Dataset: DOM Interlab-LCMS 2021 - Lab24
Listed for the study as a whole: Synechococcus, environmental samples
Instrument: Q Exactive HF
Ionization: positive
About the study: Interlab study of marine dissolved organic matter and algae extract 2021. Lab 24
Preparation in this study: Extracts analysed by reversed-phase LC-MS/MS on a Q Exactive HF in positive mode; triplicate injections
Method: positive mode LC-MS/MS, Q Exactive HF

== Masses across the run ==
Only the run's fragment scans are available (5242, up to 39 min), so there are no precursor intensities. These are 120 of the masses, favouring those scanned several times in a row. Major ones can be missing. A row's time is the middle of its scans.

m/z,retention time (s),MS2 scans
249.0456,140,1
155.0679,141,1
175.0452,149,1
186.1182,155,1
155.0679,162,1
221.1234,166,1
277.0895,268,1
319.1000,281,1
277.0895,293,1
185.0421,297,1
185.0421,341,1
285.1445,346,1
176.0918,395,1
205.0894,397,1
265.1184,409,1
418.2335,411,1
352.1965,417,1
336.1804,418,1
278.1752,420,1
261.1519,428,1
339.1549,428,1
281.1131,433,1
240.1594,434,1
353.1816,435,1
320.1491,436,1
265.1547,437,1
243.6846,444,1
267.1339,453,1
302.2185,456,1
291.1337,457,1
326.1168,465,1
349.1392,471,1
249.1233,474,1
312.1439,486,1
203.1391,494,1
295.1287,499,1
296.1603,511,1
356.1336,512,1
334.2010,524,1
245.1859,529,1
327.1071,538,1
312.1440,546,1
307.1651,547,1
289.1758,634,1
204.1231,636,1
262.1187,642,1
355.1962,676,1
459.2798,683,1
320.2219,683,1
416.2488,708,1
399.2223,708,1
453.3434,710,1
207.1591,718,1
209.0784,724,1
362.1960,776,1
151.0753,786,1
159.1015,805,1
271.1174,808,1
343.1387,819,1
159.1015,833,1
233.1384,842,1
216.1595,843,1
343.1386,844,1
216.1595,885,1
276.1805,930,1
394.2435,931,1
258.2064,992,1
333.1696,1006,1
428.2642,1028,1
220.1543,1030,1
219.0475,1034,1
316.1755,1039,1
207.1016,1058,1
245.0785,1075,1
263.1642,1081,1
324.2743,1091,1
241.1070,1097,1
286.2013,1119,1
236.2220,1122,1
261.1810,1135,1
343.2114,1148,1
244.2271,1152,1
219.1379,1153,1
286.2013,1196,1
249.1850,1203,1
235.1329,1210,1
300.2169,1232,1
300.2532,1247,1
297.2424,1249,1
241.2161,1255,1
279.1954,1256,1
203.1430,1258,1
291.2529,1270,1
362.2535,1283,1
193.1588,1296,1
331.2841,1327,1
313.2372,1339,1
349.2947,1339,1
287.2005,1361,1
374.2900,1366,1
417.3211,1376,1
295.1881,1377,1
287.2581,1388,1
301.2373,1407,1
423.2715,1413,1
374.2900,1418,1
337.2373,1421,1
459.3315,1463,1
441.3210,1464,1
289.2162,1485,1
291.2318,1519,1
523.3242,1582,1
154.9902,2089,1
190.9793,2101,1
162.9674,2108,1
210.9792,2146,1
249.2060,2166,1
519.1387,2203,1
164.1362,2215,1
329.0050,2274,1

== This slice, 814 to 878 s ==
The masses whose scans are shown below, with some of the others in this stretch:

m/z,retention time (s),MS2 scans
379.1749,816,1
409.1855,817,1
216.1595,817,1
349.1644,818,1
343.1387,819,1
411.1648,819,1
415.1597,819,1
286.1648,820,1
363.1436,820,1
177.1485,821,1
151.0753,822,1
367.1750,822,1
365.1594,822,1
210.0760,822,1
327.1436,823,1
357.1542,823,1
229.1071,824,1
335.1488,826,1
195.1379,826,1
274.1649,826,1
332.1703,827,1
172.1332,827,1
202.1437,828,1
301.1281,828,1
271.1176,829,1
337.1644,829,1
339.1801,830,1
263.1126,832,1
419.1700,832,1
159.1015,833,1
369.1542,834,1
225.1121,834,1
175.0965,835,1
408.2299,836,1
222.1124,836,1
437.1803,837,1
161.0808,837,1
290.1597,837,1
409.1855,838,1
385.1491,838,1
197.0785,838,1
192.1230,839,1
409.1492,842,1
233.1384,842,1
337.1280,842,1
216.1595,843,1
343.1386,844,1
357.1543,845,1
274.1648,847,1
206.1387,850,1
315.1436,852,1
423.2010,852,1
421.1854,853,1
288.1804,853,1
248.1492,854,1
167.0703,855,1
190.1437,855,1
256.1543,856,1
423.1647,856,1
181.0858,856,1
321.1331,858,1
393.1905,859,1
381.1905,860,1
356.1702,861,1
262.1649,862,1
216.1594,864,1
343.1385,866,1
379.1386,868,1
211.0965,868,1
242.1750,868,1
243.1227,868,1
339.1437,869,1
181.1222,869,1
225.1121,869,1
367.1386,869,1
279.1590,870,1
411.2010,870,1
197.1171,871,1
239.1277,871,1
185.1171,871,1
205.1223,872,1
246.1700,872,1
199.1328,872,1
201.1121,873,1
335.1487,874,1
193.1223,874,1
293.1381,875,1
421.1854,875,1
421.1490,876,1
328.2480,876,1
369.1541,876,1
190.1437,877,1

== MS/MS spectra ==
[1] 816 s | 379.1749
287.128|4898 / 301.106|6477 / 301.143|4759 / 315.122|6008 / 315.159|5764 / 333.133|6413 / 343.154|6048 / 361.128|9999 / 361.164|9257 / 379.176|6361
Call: Likely formula C20H26O7 ([M+H]+, ion C20H27O7+). (p = 0.93).
Peaks: m/z 287.128 C17H19O4+; m/z 301.106 C17H17O5+; m/z 301.143 C18H21O4+; m/z 315.122 C18H19O5+; m/z 315.159 C19H23O4+; m/z 333.133 C18H21O6+; m/z 343.154 C20H23O5+; m/z 361.164 C20H25O6+; m/z 379.176 C20H27O7+ precursor

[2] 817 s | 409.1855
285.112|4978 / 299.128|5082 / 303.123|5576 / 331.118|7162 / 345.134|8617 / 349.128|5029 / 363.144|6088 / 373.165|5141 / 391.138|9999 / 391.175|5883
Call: Likely formula C21H28O8 ([M+H]+, ion C21H29O8+). (p = 0.90).
Peaks: m/z 299.128 C18H19O4+; m/z 303.123 C17H19O5+; m/z 331.118 C18H19O6+; m/z 345.134 C19H21O6+; m/z 349.128 C18H21O7+; m/z 363.144 C19H23O7+; m/z 373.165 C21H25O6+; m/z 391.175 C21H27O7+

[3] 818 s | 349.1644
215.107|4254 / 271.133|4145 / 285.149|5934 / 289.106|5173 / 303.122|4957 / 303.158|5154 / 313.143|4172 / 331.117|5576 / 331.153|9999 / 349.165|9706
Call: Likely formula C19H24O6 ([M+H]+, ion C19H25O6+). (p = 0.88).
Peaks: m/z 215.107 C14H15O2+; m/z 271.133 C17H19O3+; m/z 285.149 C18H21O3+; m/z 303.122 C17H19O5+; m/z 303.158 C18H23O4+; m/z 313.143 C19H21O4+; m/z 331.153 C19H23O5+; m/z 349.165 C19H25O6+ precursor

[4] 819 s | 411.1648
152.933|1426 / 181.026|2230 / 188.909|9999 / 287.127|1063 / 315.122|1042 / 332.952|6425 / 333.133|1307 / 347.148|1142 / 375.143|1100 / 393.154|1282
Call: Likely formula C20H26O9 ([M+H]+, ion C20H27O9+). Much of the strong signal is not assigned to this ion.

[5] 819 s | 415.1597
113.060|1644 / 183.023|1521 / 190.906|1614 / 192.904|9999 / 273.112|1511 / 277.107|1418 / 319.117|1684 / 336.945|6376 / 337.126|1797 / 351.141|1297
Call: Best ion formula, uncertain: C19H27O10+. A better scan would help confirm this.

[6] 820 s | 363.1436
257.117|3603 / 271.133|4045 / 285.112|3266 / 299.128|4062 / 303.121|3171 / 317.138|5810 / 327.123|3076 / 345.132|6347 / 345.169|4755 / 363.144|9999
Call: Likely formula C19H22O7 ([M+H]+, ion C19H23O7+). (p = 0.89).
Peaks: m/z 257.117 C16H17O3+; m/z 271.133 C17H19O3+; m/z 285.112 C17H17O4+; m/z 299.128 C18H19O4+; m/z 317.138 C18H21O5+; m/z 327.123 C19H19O5+; m/z 363.144 C19H23O7+ precursor
Chance of each structure for C19H22O7 [M+H]+: Nagilactone C, CC(C)c1oc(=O)cc2c1C(O)C1OC(=O)C3(C)C(O)C4OC4C2(C)C13 (0.07); COC(=O)CC1OC(=O)C=C2C3(C)CCCC4(C)C(=O)OC(C43)C3OC213 (0.03); something else (0.90)

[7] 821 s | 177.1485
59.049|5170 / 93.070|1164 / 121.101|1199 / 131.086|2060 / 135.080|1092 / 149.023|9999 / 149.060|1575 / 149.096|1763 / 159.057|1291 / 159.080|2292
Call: Likely formula C9H20O3 ([M+H]+, ion C9H21O3+).

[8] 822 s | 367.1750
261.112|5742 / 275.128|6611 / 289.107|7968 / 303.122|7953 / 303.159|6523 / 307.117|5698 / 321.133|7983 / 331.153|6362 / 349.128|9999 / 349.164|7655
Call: Likely formula C19H26O7 ([M+H]+, ion C19H27O7+). (p = 0.88).
Peaks: m/z 261.112 C15H17O4+; m/z 275.128 C16H19O4+; m/z 289.107 C16H17O5+; m/z 303.122 C17H19O5+; m/z 303.159 C18H23O4+; m/z 307.117 C16H19O6+; m/z 321.133 C17H21O6+; m/z 331.153 C19H23O5+; m/z 349.164 C19H25O6+

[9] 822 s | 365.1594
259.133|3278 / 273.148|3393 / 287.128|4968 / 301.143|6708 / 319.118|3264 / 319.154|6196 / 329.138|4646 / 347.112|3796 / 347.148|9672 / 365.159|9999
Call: Likely formula C19H24O7 ([M+H]+, ion C19H25O7+). (p = 0.82).
Peaks: m/z 259.133 C16H19O3+; m/z 273.148 C17H21O3+; m/z 287.128 C17H19O4+; m/z 301.143 C18H21O4+; m/z 319.118 C17H19O6+; m/z 319.154 C18H23O5+; m/z 329.138 C19H21O5+; m/z 365.159 C19H25O7+ precursor

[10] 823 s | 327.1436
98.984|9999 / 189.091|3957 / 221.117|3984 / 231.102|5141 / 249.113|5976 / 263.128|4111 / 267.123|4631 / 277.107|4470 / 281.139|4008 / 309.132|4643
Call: Likely formula C16H22O7 ([M+H]+, ion C16H23O7+). (p = 0.86).
Peaks: m/z 189.091 C12H13O2+; m/z 221.117 C13H17O3+; m/z 231.102 C14H15O3+; m/z 249.113 C14H17O4+; m/z 263.128 C15H19O4+; m/z 267.123 C14H19O5+; m/z 277.107 C15H17O5+; m/z 281.139 C15H21O5+

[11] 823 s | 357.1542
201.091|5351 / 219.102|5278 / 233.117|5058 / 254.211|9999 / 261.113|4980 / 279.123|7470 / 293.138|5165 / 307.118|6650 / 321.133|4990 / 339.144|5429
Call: Likely formula C17H24O8 ([M+H]+, ion C17H25O8+). (p = 0.95).
Peaks: m/z 219.102 C13H15O3+; m/z 233.117 C14H17O3+; m/z 261.113 C15H17O4+; m/z 279.123 C15H19O5+; m/z 293.138 C16H21O5+; m/z 307.118 C16H19O6+; m/z 321.133 C17H21O6+; m/z 339.144 C17H23O7+

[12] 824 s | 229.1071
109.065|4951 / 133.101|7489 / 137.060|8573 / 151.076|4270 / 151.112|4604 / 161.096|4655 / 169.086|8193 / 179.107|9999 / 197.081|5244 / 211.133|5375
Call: Likely formula C11H16O5 ([M+H]+, ion C11H17O5+). (p = 0.85).
Peaks: m/z 109.065 C7H9O+; m/z 133.101 C10H13+; m/z 137.060 C8H9O2+; m/z 151.076 C9H11O2+; m/z 151.112 C10H15O+; m/z 169.086 C9H13O3+; m/z 197.081 C10H13O4+

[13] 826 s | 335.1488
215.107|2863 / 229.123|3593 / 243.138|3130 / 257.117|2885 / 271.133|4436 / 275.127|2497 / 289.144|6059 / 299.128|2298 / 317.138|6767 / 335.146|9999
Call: Losses from the precursor: H2O to 317.138, CH2O2 to 289.144, C2H4O2 to 275.127, CH2O2 + H2O to 271.133.

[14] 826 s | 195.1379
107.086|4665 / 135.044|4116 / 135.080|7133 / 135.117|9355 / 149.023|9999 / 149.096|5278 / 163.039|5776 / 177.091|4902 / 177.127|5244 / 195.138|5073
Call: The ion is C12H19O2+. (p = 1.00).
Peaks: m/z 107.086 C8H11+; m/z 135.080 C9H11O+; m/z 135.117 C10H15+; m/z 149.096 C10H13O+; m/z 177.127 C12H17O+; m/z 195.138 C12H19O2+ precursor

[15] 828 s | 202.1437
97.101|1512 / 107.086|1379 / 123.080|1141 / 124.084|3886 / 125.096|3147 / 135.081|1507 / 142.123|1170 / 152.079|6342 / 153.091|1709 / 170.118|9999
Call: Likely formula C10H19NO3 ([M+H]+, ion C10H20NO3+). (p = 0.75).
Peaks: m/z 97.101 C7H13+; m/z 107.086 C8H11+; m/z 123.080 C8H11O+; m/z 125.096 C8H13O+; m/z 135.081 C9H11O+; m/z 142.123 C8H16NO+; m/z 153.091 C9H13O2+; m/z 170.118 C9H16NO2+
Chance of each structure for C10H19NO3 [M+H]+: methyl 9-amino-9-oxononanoate, COC(=O)CCCCCCCC(N)=O (0.27); something else (0.73)

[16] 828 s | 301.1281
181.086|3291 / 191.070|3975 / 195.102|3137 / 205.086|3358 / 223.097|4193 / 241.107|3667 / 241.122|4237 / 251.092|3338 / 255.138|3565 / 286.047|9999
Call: Best ion formula, uncertain: C14H21O7+. This ion alone may not settle the call. (p = 0.69).
Peaks: m/z 181.086 C10H13O3+; m/z 191.070 C11H11O3+; m/z 195.102 C11H15O3+; m/z 205.086 C12H13O3+; m/z 223.097 C12H15O4+; m/z 241.107 C12H17O5+; m/z 251.092 C13H15O5+

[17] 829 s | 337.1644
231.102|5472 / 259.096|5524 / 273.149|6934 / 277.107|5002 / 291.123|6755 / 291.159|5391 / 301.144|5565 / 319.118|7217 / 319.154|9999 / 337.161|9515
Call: Losses from the precursor: H2O to 319.154, 2 H2O to 301.144, C2H6O to 291.123, CH2O2 + H2O to 273.149.

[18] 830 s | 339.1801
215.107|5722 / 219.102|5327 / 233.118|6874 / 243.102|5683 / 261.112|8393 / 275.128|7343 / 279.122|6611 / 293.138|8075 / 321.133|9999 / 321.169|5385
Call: Best ion formula, uncertain: C18H27O6+. (p = 0.78).
Peaks: m/z 219.102 C13H15O3+; m/z 233.118 C14H17O3+; m/z 243.102 C15H15O3+; m/z 261.112 C15H17O4+; m/z 275.128 C16H19O4+; m/z 279.122 C15H19O5+; m/z 293.138 C16H21O5+; m/z 321.169 C18H25O5+

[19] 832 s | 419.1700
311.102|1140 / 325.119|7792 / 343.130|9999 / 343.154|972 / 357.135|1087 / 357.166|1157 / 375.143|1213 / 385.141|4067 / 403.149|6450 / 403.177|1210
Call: Likely metal adduct ion. (p = 0.73)

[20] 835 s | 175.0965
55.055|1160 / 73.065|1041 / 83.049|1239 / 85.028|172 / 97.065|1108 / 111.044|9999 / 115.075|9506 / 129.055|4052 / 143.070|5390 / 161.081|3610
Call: [M+H]+ of C8H14O4, probably Dimethyl adipate, COC(=O)CCCCC(=O)OC. (p = 0.76).
Peaks: m/z 55.055 C4H7+; m/z 73.065 C4H9O+; m/z 83.049 C5H7O+; m/z 97.065 C6H9O+; m/z 111.044 C6H7O2+; m/z 115.075 C6H11O2+ (*CCCCC(=O)OC); m/z 129.055 C6H9O3+; m/z 143.070 C7H11O3+; m/z 161.081 C7H13O4+
Chance of each structure for C8H14O4 [M+H]+: Dimethyl adipate, COC(=O)CCCCC(=O)OC (0.76); something else (0.24)

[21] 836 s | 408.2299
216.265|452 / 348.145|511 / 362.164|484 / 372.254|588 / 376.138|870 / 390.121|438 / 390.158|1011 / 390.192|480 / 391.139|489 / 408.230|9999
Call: Losses from the precursor: HCl to 372.254.

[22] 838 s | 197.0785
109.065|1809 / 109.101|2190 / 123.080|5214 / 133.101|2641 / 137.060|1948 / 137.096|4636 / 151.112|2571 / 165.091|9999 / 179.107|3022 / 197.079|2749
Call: Appears at about the same time as scan 20, and together they fit one molecule, C8H14O4, as [M+H]+ there and [M+Na]+ here. The ion is then C8H14NaO4+.

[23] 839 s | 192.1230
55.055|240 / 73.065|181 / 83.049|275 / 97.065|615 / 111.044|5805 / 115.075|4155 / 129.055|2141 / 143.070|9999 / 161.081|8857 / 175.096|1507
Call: [M+NH4]+ of C8H14O4, probably Dimethyl adipate, COC(=O)CCCCC(=O)OC. (p = 0.78).
Peaks: m/z 97.065 C6H9O+; m/z 111.044 C6H7O2+; m/z 115.075 C6H11O2+ (*CCCCC(=O)OC); m/z 129.055 C6H9O3+; m/z 143.070 C7H11O3+; m/z 161.081 C7H13O4+; m/z 175.096 C8H15O4+
Chance of each structure for C8H14O4 [M+NH4]+: Dimethyl adipate, COC(=O)CCCCC(=O)OC (0.78); something else (0.22)

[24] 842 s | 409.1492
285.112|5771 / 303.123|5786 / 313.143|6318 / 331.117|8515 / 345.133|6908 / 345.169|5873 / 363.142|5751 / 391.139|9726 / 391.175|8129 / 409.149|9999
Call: Likely formula C20H24O9 ([M+H]+, ion C20H25O9+). (p = 0.86).
Peaks: m/z 285.112 C17H17O4+; m/z 303.123 C17H19O5+; m/z 313.143 C19H21O4+; m/z 331.117 C18H19O6+; m/z 345.133 C19H21O6+; m/z 391.139 C20H23O8+; m/z 409.149 C20H25O9+ precursor

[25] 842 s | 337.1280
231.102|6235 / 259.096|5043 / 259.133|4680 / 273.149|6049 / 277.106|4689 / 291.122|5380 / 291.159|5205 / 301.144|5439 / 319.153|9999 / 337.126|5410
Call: Losses from the precursor: CH2O2 to 291.122, C2H4O2 to 277.106.

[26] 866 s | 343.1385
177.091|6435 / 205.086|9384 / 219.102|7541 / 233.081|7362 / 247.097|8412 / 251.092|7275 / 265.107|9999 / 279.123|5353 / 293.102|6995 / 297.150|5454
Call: Likely formula C16H22O8 ([M+H]+, ion C16H23O8+). (p = 0.93).
Peaks: m/z 177.091 C11H13O2+; m/z 205.086 C12H13O3+; m/z 219.102 C13H15O3+; m/z 233.081 C13H13O4+; m/z 247.097 C14H15O4+; m/z 251.092 C13H15O5+; m/z 265.107 C14H17O5+; m/z 279.123 C15H19O5+; m/z 293.102 C15H17O6+

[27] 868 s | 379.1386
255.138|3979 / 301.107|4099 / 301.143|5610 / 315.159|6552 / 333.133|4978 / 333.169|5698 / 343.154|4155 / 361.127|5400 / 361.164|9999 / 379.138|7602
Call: Best ion formula, uncertain: C19H23O8+. (p = 0.81).
Peaks: m/z 255.138 C17H19O2+; m/z 301.107 C17H17O5+; m/z 301.143 C18H21O4+; m/z 333.133 C18H21O6+; m/z 379.138 C19H23O8+ precursor

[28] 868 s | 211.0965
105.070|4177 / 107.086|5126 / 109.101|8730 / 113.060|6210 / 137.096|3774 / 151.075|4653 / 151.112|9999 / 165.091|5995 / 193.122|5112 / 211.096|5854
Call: The ion is C11H15O4+. (p = 1.00).
Peaks: m/z 105.070 C8H9+; m/z 107.086 C8H11+; m/z 109.101 C8H13+; m/z 113.060 C6H9O2+; m/z 137.096 C9H13O+; m/z 151.075 C9H11O2+; m/z 165.091 C10H13O2+; m/z 211.096 C11H15O4+ precursor

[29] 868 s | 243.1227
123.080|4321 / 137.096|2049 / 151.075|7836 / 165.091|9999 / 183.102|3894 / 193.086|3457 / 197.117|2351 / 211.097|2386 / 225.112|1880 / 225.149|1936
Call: Likely formula C12H18O5 ([M+H]+, ion C12H19O5+). (p = 0.86).
Peaks: m/z 123.080 C8H11O+; m/z 137.096 C9H13O+; m/z 151.075 C9H11O2+; m/z 165.091 C10H13O2+; m/z 183.102 C10H15O3+; m/z 193.086 C11H13O3+; m/z 197.117 C11H17O3+; m/z 211.097 C11H15O4+; m/z 225.112 C12H17O4+

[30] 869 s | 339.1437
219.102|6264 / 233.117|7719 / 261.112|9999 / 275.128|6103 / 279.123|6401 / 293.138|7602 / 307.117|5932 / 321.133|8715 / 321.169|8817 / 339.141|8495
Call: Losses from the precursor: H2O to 321.133, CH2O2 to 293.138, C2H4O2 to 279.123, CH2O2 + H2O to 275.128.

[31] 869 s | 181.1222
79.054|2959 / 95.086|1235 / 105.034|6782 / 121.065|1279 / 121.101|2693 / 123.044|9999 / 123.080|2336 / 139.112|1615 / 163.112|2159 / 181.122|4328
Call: The ion is C11H17O2+. (p = 1.00).
Peaks: m/z 79.054 C6H7+; m/z 95.086 C7H11+; m/z 121.065 C8H9O+; m/z 121.101 C9H13+; m/z 123.044 C7H7O2+; m/z 123.080 C8H11O+; m/z 139.112 C9H15O+; m/z 163.112 C11H15O+; m/z 181.122 C11H17O2+ precursor

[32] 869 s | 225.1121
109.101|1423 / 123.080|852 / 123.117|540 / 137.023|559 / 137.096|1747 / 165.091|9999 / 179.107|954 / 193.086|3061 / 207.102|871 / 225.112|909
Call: The ion is C12H17O4+. (p = 1.00).
Peaks: m/z 109.101 C8H13+; m/z 123.080 C8H11O+; m/z 123.117 C9H15+; m/z 137.023 C7H5O3+; m/z 137.096 C9H13O+; m/z 165.091 C10H13O2+; m/z 179.107 C11H15O2+; m/z 193.086 C11H13O3+; m/z 207.102 C12H15O3+; m/z 225.112 C12H17O4+ precursor

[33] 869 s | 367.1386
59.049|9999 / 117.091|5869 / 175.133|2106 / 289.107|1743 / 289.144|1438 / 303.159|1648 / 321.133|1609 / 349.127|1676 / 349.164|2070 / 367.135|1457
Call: The ion is C18H23O8+. (p = 0.99).
Peaks: m/z 59.049 C3H7O+; m/z 117.091 C6H13O2+; m/z 289.107 C16H17O5+; m/z 289.144 C17H21O4+; m/z 321.133 C17H21O6+; m/z 367.135 C18H23O8+ precursor

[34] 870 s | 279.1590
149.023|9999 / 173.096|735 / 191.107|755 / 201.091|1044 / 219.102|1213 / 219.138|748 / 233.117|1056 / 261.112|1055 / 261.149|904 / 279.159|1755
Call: Likely formula C16H22O4 ([M+H]+, ion C16H23O4+). (p = 0.98).
Peaks: m/z 149.023 C8H5O3+; m/z 173.096 C12H13O+; m/z 191.107 C12H15O2+; m/z 201.091 C13H13O2+; m/z 219.102 C13H15O3+; m/z 219.138 C14H19O2+; m/z 233.117 C14H17O3+; m/z 261.149 C16H21O3+; m/z 279.159 C16H23O4+ precursor

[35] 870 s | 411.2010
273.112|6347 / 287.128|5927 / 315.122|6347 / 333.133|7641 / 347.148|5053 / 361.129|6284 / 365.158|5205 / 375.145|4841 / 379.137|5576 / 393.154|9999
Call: Likely formula C21H30O8 ([M+H]+, ion C21H31O8+).

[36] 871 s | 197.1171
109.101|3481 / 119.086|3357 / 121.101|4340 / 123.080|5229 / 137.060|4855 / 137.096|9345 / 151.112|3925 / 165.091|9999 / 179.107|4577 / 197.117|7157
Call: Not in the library, but it fragments like Methyl jasmonate (CCC=CCC1C(=O)CCC1CC(=O)OC) offset by -28.0313 = -C2H4. Likely C11H16O3, observed as [M+H]+. The scaffold is a hypothesis.
Peaks: m/z 109.101 C8H13+; m/z 119.086 C9H11+; m/z 121.101 C9H13+; m/z 123.080 C8H11O+; m/z 137.060 C8H9O2+; m/z 137.096 C9H13O+; m/z 151.112 C10H15O+; m/z 165.091 C10H13O2+; m/z 179.107 C11H15O2+; m/z 197.117 C11H17O3+ precursor

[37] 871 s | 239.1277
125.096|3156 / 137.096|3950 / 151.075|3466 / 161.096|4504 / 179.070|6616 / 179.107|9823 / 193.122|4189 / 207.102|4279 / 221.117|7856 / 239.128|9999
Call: The ion is C13H19O4+. (p = 1.00).
Peaks: m/z 125.096 C8H13O+; m/z 137.096 C9H13O+; m/z 151.075 C9H11O2+; m/z 161.096 C11H13O+; m/z 179.070 C10H11O3+; m/z 179.107 C11H15O2+; m/z 193.122 C12H17O2+; m/z 207.102 C12H15O3+; m/z 221.117 C13H17O3+; m/z 239.128 C13H19O4+ precursor

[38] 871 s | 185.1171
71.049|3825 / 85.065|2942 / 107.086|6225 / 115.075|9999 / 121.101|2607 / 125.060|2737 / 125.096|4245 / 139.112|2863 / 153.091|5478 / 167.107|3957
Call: Likely formula C10H16O3 ([M+H]+, ion C10H17O3+). (p = 0.88).
Peaks: m/z 71.049 C4H7O+; m/z 85.065 C5H9O+; m/z 107.086 C8H11+; m/z 115.075 C6H11O2+; m/z 121.101 C9H13+; m/z 125.060 C7H9O2+; m/z 125.096 C8H13O+; m/z 139.112 C9H15O+; m/z 153.091 C9H13O2+; m/z 167.107 C10H15O2+

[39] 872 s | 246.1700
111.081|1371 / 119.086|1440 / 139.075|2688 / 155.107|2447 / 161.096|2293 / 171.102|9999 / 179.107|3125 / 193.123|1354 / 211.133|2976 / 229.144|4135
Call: The ion is C12H24NO4+. (p = 1.00).
Peaks: m/z 111.081 C7H11O+; m/z 119.086 C9H11+; m/z 155.107 C9H15O2+; m/z 161.096 C11H13O+; m/z 171.102 C9H15O3+; m/z 179.107 C11H15O2+; m/z 193.123 C12H17O2+; m/z 211.133 C12H19O3+; m/z 229.144 C12H21O4+

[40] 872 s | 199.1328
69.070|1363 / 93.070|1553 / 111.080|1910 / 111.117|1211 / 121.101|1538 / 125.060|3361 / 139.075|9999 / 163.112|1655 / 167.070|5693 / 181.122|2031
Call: Likely formula C11H18O3 ([M+H]+, ion C11H19O3+). (p = 0.75).
Peaks: m/z 69.070 C5H9+; m/z 93.070 C7H9+; m/z 111.080 C7H11O+; m/z 111.117 C8H15+; m/z 121.101 C9H13+; m/z 125.060 C7H9O2+; m/z 139.075 C8H11O2+; m/z 163.112 C11H15O+; m/z 181.122 C11H17O2+

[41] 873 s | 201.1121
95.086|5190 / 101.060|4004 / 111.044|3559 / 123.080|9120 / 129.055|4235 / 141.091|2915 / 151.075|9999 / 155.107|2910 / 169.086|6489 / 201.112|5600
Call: The ion is C10H17O4+. (p = 1.00).
Peaks: m/z 95.086 C7H11+; m/z 101.060 C5H9O2+; m/z 111.044 C6H7O2+; m/z 123.080 C8H11O+; m/z 129.055 C6H9O3+; m/z 141.091 C8H13O2+; m/z 151.075 C9H11O2+; m/z 155.107 C9H15O2+; m/z 169.086 C9H13O3+; m/z 201.112 C10H17O4+ precursor

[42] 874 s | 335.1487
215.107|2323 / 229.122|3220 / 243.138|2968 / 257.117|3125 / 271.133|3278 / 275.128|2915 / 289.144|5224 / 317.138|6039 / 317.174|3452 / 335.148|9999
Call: Likely formula C18H22O6 ([M+H]+, ion C18H23O6+). (p = 0.80).
Peaks: m/z 215.107 C14H15O2+; m/z 229.122 C15H17O2+; m/z 243.138 C16H19O2+; m/z 257.117 C16H17O3+; m/z 271.133 C17H19O3+; m/z 275.128 C16H19O4+; m/z 289.144 C17H21O4+; m/z 317.138 C18H21O5+; m/z 335.148 C18H23O6+ precursor

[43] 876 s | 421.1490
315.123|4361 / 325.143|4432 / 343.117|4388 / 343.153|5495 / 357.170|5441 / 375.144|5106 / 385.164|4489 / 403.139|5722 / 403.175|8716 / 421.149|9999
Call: Best ion formula, uncertain: C21H25O9+. The call may need more than this one scan. (p = 0.54).
Peaks: m/z 315.123 C18H19O5+; m/z 325.143 C20H21O4+; m/z 343.117 C19H19O6+; m/z 343.153 C20H23O5+; m/z 375.144 C20H23O7+; m/z 403.139 C21H23O8+; m/z 421.149 C21H25O9+ precursor

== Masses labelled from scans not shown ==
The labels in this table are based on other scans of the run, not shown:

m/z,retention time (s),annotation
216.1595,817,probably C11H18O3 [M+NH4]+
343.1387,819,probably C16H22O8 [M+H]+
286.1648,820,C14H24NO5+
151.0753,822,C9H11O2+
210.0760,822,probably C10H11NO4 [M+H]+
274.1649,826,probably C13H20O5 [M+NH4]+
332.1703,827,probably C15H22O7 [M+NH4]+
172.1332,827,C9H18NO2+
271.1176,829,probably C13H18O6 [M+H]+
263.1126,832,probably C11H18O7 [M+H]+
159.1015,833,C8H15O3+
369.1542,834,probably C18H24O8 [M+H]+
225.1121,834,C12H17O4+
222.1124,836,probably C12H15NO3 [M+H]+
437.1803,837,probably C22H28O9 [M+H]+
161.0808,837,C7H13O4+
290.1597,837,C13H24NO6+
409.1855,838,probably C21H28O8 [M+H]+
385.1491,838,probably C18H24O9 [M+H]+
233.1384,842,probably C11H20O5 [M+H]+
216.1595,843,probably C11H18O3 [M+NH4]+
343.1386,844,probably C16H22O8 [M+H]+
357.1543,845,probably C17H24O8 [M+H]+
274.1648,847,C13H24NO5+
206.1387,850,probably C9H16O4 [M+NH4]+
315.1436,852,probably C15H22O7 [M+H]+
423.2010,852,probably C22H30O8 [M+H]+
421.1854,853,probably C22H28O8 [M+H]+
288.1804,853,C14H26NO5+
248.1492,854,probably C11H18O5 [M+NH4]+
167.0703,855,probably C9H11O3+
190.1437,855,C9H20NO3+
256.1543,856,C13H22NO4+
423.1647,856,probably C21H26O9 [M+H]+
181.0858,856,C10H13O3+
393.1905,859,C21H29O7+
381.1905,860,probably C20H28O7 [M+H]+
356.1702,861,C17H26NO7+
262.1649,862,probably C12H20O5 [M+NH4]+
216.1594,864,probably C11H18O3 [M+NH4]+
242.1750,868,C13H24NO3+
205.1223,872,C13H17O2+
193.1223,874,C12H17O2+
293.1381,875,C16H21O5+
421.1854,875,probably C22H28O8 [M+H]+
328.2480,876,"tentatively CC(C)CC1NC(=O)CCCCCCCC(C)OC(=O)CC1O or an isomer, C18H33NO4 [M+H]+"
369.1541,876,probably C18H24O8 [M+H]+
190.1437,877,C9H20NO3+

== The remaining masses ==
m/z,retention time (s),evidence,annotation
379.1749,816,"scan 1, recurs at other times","probably C20H26O7 [M+H]+ (perhaps background, or a peak's tail)"
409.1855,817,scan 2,probably C21H28O8 [M+H]+
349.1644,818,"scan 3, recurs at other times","probably C19H24O6 [M+H]+ (perhaps background, or a peak's tail)"
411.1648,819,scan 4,probably C20H26O9 [M+H]+ (the spectrum may be mixed)
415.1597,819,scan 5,tentatively C19H27O10+
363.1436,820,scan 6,probably C19H22O7 [M+H]+
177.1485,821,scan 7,probably C9H20O3 [M+H]+
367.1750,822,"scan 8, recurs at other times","probably C19H26O7 [M+H]+ (perhaps background, or a peak's tail)"
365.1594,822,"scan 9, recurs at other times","probably C19H24O7 [M+H]+ (perhaps background, or a peak's tail)"
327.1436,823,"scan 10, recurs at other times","probably C16H22O7 [M+H]+ (perhaps background, or a peak's tail)"
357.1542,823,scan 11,probably C17H24O8 [M+H]+
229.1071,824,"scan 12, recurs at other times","probably C11H16O5 [M+H]+ (perhaps background, or a peak's tail)"
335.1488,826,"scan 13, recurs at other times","unknown (perhaps background, or a peak's tail)"
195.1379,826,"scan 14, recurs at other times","C12H19O2+ (perhaps background, or a peak's tail)"
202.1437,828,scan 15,probably C10H19NO3 [M+H]+
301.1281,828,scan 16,tentatively C14H21O7+
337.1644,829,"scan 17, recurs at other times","unknown (perhaps background, or a peak's tail)"
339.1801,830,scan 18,tentatively C18H27O6+
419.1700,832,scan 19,probably a metal adduct ion
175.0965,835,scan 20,"likely Dimethyl adipate, C8H14O4 [M+H]+, usually a lab contaminant"
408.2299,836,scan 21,unknown
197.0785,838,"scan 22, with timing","probably [M+Na]+ of the molecule that gives 175.0965 (likely Dimethyl adipate), usually a lab contaminant"
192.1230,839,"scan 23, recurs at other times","likely Dimethyl adipate, C8H14O4 [M+NH4]+, usually a lab contaminant (perhaps background, or a peak's tail)"
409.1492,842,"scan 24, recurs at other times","probably C20H24O9 [M+H]+ (perhaps background, or a peak's tail)"
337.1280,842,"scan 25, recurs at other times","unknown (perhaps background, or a peak's tail)"
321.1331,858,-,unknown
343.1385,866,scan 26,probably C16H22O8 [M+H]+
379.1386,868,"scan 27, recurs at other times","tentatively C19H23O8+ (perhaps background, or a peak's tail)"
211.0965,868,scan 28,C11H15O4+
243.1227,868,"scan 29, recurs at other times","probably C12H18O5 [M+H]+ (perhaps background, or a peak's tail)"
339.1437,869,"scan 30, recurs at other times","unknown (perhaps background, or a peak's tail)"
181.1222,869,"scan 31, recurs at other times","C11H17O2+ (perhaps background, or a peak's tail)"
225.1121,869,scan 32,C12H17O4+
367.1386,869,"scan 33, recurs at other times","C18H23O8+ (perhaps background, or a peak's tail)"
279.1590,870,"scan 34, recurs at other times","probably C16H22O4 [M+H]+ (perhaps background, or a peak's tail)"
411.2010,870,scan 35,probably C21H30O8 [M+H]+
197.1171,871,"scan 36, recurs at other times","probably C11H16O3 [M+H]+ (perhaps background, or a peak's tail)"
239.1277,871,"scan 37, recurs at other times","C13H19O4+ (perhaps background, or a peak's tail)"
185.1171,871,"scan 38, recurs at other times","probably C10H16O3 [M+H]+ (perhaps background, or a peak's tail)"
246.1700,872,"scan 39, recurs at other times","C12H24NO4+ (perhaps background, or a peak's tail)"
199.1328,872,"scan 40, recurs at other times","probably C11H18O3 [M+H]+ (perhaps background, or a peak's tail)"
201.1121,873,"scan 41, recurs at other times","C10H17O4+ (perhaps background, or a peak's tail)"
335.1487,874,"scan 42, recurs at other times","probably C18H22O6 [M+H]+ (perhaps background, or a peak's tail)"
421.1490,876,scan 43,tentatively C21H25O9+

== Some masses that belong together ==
- At 835 s, 2 masses probably come from one molecule, likely Dimethyl adipate (C8H14O4), usually a lab contaminant: 175.0965 [M+H]+ and 197.0785 [M+Na]+.